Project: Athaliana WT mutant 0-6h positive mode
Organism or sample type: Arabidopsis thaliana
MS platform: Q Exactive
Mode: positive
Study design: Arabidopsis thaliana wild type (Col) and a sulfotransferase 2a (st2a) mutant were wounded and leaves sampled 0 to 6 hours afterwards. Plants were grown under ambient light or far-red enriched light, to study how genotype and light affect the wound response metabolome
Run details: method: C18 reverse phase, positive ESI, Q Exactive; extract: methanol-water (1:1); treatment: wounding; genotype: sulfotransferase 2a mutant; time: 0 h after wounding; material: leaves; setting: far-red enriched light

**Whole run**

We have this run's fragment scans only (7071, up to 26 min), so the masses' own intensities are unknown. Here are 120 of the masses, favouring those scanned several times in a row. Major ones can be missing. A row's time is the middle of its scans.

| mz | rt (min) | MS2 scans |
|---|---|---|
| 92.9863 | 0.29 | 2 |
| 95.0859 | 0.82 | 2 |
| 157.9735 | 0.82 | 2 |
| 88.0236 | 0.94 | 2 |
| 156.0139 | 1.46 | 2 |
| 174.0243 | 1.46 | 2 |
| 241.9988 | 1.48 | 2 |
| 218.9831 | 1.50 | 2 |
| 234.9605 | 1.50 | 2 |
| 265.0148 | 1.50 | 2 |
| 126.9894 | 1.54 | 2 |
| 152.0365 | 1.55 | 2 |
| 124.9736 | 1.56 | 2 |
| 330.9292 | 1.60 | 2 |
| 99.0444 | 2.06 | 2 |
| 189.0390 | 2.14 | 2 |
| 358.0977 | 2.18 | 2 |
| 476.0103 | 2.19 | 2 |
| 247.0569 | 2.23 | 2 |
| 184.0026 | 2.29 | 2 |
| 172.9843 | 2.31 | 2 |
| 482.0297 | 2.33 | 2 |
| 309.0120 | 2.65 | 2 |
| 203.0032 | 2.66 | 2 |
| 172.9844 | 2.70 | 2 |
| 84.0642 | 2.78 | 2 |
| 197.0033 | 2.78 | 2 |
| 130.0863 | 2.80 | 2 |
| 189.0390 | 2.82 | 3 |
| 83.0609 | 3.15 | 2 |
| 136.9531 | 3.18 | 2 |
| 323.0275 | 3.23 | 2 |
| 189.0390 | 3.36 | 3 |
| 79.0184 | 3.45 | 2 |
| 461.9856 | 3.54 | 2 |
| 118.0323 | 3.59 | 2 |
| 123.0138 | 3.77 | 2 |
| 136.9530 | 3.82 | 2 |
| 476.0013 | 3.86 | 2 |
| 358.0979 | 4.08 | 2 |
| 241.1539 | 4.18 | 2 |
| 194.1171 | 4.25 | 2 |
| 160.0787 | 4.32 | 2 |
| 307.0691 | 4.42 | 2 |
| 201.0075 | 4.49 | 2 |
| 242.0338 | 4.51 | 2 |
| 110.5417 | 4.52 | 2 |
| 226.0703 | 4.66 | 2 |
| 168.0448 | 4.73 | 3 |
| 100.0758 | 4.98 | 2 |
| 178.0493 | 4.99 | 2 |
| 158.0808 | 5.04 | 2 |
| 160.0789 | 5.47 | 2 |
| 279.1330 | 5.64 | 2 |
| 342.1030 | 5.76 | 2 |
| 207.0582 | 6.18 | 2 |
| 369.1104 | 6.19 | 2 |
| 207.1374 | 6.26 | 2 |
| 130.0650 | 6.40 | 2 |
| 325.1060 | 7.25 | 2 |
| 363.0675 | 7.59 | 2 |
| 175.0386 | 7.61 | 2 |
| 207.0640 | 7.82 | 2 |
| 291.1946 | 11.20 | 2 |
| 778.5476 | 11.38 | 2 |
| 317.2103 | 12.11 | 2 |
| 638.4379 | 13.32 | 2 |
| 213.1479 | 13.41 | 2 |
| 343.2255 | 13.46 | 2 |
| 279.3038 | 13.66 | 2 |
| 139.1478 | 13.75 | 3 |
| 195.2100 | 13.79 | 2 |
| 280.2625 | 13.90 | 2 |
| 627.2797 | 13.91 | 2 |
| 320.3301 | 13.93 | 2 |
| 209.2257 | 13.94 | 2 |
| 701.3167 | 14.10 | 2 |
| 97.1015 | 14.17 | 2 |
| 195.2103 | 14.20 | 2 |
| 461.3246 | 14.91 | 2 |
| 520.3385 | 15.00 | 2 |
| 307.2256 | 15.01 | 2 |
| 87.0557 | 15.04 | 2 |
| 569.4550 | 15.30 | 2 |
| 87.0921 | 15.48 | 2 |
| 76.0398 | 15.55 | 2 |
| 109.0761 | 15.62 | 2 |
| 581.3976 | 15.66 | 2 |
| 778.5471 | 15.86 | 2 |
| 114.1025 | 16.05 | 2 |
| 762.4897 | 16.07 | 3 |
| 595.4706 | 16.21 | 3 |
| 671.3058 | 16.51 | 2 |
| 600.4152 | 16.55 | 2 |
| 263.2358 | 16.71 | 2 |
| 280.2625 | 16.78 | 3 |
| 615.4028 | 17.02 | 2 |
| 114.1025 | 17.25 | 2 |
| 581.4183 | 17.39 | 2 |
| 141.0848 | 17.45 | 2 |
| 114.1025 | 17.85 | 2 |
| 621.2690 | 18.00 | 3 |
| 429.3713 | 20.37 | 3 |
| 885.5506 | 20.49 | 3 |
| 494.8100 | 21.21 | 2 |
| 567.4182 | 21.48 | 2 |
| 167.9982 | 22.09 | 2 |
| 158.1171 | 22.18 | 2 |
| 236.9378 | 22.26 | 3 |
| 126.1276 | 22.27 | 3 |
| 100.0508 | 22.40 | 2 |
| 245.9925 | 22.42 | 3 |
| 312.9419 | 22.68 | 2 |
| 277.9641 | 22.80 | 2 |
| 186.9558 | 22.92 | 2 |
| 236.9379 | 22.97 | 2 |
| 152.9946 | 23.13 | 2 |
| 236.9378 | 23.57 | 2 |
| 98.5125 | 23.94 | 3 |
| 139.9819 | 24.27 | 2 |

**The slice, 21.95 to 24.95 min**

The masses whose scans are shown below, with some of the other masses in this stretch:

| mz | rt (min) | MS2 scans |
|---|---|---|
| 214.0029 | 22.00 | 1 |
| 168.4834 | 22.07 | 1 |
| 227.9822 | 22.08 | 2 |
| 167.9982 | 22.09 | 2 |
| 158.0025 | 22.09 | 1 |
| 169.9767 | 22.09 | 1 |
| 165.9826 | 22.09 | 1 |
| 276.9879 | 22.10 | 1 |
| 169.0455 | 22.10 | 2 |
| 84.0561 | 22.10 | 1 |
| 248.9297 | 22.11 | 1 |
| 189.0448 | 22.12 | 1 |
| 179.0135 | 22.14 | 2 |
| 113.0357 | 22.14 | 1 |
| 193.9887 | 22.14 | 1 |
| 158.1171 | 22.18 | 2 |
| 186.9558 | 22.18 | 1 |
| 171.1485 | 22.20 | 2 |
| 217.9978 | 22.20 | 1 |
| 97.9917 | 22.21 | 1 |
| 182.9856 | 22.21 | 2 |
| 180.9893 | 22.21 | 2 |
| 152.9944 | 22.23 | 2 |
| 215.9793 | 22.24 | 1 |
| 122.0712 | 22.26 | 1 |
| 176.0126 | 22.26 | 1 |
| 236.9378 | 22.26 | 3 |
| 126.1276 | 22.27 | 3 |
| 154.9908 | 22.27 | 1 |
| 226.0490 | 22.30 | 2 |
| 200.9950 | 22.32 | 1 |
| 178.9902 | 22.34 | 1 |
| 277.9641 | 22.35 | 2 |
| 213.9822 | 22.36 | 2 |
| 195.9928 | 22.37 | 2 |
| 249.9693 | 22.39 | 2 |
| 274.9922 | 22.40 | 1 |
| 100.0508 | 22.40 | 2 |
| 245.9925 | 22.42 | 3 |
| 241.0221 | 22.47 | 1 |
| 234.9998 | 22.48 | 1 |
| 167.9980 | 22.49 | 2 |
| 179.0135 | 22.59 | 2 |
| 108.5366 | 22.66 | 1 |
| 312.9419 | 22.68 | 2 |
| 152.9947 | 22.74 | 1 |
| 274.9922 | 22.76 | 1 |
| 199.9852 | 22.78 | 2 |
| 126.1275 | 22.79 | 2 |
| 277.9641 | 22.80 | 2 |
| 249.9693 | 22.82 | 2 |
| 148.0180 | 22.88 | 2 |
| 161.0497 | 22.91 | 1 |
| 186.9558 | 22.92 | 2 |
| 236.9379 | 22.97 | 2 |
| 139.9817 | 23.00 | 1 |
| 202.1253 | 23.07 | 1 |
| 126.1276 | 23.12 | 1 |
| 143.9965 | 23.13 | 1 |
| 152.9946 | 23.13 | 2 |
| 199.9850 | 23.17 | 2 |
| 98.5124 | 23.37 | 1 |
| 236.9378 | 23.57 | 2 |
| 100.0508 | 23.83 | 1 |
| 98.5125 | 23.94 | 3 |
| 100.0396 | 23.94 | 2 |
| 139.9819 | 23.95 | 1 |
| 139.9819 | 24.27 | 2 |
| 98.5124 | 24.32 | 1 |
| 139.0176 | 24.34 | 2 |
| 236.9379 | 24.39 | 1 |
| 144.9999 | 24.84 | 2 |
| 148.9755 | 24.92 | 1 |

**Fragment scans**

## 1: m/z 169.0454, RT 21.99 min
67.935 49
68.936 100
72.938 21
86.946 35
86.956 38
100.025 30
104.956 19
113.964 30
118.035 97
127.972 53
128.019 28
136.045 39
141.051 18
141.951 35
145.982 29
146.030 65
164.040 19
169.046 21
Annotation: Mass differences fit CO to 141.051.

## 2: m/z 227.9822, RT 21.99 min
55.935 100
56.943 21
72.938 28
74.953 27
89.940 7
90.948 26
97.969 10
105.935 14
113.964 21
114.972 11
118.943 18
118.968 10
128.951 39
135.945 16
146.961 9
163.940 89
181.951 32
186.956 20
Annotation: Likely inorganic or metal-containing ion.

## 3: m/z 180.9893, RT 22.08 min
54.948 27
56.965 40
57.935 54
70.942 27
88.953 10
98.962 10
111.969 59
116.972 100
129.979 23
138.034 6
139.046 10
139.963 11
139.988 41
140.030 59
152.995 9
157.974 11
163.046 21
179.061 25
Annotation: Likely inorganic or metal-containing ion.

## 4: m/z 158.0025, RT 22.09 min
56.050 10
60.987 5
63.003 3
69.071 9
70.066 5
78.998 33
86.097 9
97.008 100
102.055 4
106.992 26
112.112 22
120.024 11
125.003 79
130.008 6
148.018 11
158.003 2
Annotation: Unknown.

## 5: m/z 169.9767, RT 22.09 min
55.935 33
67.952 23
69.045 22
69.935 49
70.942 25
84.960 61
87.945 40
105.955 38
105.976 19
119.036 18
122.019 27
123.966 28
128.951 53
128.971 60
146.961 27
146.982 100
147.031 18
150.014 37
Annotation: Likely inorganic or metal-containing ion.

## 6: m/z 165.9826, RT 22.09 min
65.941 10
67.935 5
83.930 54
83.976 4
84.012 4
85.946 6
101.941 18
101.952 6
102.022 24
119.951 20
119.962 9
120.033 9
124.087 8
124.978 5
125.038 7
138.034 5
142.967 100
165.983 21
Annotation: Likely inorganic or metal-containing ion.

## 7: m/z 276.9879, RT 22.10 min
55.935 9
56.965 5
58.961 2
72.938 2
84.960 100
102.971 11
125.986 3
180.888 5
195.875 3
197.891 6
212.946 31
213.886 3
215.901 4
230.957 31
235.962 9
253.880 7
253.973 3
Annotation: Likely inorganic or metal-containing ion.

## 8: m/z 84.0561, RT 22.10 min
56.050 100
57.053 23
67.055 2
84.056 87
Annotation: C3H6N3+; most likely C3H5N3 as [M+H]+. No structure assigned.

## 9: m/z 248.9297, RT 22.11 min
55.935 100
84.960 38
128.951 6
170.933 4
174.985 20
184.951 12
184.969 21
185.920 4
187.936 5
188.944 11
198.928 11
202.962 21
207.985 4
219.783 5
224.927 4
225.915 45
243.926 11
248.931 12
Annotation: Likely inorganic or metal-containing ion.

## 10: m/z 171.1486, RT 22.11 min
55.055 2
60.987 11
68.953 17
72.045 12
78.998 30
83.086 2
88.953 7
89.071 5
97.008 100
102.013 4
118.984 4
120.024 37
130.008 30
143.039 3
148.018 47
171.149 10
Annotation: The ion is C9H19N2O+. A better scan would help confirm this. Some main peaks are unassigned, so the spectrum may be mixed.

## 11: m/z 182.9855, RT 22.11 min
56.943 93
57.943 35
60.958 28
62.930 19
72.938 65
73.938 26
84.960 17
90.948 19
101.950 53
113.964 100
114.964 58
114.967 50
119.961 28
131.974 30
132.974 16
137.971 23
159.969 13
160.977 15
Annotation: Likely inorganic or metal-containing ion.

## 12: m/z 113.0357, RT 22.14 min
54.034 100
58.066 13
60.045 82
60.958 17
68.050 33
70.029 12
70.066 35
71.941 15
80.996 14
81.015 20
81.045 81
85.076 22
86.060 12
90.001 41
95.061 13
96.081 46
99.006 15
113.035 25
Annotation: Mass differences fit HNCO to 70.029. Fragment formulas: 70.029 C3H4NO+, 54.034 C3H4N+. Tentative composition C4H5N2O2+.

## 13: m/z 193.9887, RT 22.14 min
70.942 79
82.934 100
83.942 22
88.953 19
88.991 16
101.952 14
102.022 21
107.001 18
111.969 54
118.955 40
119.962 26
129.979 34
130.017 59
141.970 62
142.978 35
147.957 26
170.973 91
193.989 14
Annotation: Likely inorganic or metal-containing ion.

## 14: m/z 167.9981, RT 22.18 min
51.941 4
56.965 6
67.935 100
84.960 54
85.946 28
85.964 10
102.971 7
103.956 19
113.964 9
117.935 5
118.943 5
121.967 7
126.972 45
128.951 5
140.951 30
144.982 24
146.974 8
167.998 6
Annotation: Likely inorganic or metal-containing ion.

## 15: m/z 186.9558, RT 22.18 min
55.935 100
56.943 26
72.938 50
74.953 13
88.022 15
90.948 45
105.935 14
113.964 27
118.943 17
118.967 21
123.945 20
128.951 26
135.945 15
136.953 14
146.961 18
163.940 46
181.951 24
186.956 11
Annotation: Likely inorganic or metal-containing ion.

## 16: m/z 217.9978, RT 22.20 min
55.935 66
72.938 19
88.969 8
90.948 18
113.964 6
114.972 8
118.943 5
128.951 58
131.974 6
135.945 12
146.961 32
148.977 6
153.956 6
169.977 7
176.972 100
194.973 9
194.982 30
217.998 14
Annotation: Likely inorganic or metal-containing ion.

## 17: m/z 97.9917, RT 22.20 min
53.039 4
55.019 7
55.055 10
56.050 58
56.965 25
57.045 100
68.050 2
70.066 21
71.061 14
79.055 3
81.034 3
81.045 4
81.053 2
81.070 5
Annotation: Unassigned.

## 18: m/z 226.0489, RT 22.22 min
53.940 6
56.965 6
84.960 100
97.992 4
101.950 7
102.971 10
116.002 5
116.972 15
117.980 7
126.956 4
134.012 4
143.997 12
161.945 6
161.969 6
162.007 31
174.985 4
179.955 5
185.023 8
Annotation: Likely inorganic or metal-containing ion.

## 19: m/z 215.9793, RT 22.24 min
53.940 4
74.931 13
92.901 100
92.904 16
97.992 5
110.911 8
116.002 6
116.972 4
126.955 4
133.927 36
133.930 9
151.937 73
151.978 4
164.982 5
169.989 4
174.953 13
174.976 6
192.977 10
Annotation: Likely inorganic or metal-containing ion.

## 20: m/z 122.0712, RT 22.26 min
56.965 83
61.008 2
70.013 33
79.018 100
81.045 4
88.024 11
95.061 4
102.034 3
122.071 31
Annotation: The ion is C6H8N3+. A better scan would help confirm this. Some main peaks are unassigned, so the spectrum may be mixed.

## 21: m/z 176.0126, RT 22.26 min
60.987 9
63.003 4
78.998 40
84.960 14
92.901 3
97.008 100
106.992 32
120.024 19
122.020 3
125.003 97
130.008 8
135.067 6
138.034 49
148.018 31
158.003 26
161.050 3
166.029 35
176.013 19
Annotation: Mass differences fit H2O to 158.003, CO to 148.018.

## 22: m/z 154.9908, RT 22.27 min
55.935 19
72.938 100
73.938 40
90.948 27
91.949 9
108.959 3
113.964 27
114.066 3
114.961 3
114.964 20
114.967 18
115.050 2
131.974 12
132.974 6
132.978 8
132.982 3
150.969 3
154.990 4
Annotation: Likely inorganic or metal-containing ion.

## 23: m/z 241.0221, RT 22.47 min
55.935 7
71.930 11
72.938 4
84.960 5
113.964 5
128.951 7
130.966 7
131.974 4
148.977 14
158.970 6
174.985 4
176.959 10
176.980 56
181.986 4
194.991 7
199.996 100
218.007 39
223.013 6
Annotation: Likely inorganic or metal-containing ion.

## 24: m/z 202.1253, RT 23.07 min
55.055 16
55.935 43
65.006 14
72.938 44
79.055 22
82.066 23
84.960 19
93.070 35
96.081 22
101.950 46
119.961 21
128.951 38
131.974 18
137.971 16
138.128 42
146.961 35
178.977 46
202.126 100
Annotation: Fragment formulas: 138.128 C9H16N+, 93.070 C7H9+, 82.066 C5H8N+, 79.055 C6H7+. The ion is C10H20NOS+. Some main peaks are unassigned, so the spectrum may be mixed.

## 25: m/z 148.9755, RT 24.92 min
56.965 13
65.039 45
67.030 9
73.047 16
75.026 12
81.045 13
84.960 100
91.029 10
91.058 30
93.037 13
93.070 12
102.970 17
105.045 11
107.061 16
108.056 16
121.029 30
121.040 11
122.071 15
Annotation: Mass differences fit CH2O2 to 102.970, CH2O2 + H2O to 84.960.

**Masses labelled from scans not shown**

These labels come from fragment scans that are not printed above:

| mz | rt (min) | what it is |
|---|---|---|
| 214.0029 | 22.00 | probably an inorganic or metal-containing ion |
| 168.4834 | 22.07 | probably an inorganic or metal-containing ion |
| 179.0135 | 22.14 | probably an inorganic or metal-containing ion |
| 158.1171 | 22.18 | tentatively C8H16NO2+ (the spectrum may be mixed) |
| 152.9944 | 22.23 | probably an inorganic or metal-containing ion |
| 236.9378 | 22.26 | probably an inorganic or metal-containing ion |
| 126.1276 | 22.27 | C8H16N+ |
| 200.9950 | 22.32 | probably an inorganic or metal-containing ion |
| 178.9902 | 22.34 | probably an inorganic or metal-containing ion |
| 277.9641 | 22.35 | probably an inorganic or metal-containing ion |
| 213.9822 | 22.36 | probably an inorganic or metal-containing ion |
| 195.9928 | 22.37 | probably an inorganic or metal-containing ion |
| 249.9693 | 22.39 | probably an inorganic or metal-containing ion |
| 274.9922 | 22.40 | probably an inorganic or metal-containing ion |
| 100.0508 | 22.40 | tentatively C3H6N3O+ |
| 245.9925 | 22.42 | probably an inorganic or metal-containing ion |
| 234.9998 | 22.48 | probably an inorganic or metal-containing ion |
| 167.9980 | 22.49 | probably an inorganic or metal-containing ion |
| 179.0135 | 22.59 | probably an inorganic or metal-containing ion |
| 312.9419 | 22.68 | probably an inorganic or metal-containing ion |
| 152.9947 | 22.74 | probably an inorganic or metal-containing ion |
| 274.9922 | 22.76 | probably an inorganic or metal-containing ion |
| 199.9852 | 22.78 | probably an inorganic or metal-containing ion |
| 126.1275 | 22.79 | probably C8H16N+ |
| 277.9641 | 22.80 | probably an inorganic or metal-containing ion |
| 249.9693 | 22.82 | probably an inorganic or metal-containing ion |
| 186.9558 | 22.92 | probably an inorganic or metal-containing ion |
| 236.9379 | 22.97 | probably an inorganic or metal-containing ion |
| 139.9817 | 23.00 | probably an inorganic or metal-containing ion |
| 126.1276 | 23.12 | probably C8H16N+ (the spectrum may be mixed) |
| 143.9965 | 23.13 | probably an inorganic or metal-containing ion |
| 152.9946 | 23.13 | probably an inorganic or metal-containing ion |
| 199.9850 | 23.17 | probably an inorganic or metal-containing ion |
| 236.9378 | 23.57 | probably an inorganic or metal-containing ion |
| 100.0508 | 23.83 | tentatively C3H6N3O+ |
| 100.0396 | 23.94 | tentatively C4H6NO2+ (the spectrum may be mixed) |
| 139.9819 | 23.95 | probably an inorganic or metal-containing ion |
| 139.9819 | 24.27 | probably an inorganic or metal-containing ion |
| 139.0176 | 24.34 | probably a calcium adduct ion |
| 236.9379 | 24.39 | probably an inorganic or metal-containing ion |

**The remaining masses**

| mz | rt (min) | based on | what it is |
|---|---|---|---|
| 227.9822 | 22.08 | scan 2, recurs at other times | probably an inorganic or metal-containing ion (perhaps background, or a peak's tail) |
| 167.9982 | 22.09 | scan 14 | probably an inorganic or metal-containing ion |
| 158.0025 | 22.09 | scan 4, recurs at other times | unlabelled (perhaps background, or a peak's tail) |
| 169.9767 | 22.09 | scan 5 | probably an inorganic or metal-containing ion |
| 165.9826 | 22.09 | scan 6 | probably an inorganic or metal-containing ion |
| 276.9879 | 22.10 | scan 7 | probably an inorganic or metal-containing ion |
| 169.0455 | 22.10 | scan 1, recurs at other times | unlabelled (perhaps background, or a peak's tail) |
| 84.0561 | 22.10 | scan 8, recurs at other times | probably C3H5N3 [M+H]+ (perhaps background, or a peak's tail) |
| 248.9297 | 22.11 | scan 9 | probably an inorganic or metal-containing ion |
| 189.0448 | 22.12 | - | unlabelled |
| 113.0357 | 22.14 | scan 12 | tentatively C4H5N2O2+ |
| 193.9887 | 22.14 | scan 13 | probably an inorganic or metal-containing ion |
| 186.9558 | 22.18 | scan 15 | probably an inorganic or metal-containing ion |
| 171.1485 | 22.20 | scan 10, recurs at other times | probably C9H19N2O+ (the spectrum may be mixed) (perhaps background, or a peak's tail) |
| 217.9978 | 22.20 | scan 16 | probably an inorganic or metal-containing ion |
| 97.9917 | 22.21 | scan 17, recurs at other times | unlabelled (perhaps background, or a peak's tail) |
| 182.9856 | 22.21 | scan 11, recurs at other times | probably an inorganic or metal-containing ion (perhaps background, or a peak's tail) |
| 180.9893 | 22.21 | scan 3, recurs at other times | probably an inorganic or metal-containing ion (perhaps background, or a peak's tail) |
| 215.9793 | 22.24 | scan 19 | probably an inorganic or metal-containing ion |
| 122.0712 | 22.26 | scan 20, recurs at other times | probably C6H8N3+ (the spectrum may be mixed) (perhaps background, or a peak's tail) |
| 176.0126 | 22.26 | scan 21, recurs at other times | unlabelled (perhaps background, or a peak's tail) |
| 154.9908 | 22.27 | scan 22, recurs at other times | probably an inorganic or metal-containing ion (perhaps background, or a peak's tail) |
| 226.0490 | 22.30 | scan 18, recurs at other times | probably an inorganic or metal-containing ion (perhaps background, or a peak's tail) |
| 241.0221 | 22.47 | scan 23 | probably an inorganic or metal-containing ion |
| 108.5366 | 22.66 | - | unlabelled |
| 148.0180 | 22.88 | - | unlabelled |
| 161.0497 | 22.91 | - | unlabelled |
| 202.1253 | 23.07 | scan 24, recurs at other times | probably C10H20NOS+ (the spectrum may be mixed) (perhaps background, or a peak's tail) |
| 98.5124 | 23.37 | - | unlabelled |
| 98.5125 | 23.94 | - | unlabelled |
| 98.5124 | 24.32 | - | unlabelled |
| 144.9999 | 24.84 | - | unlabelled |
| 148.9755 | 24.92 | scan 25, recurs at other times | unlabelled (perhaps background, or a peak's tail) |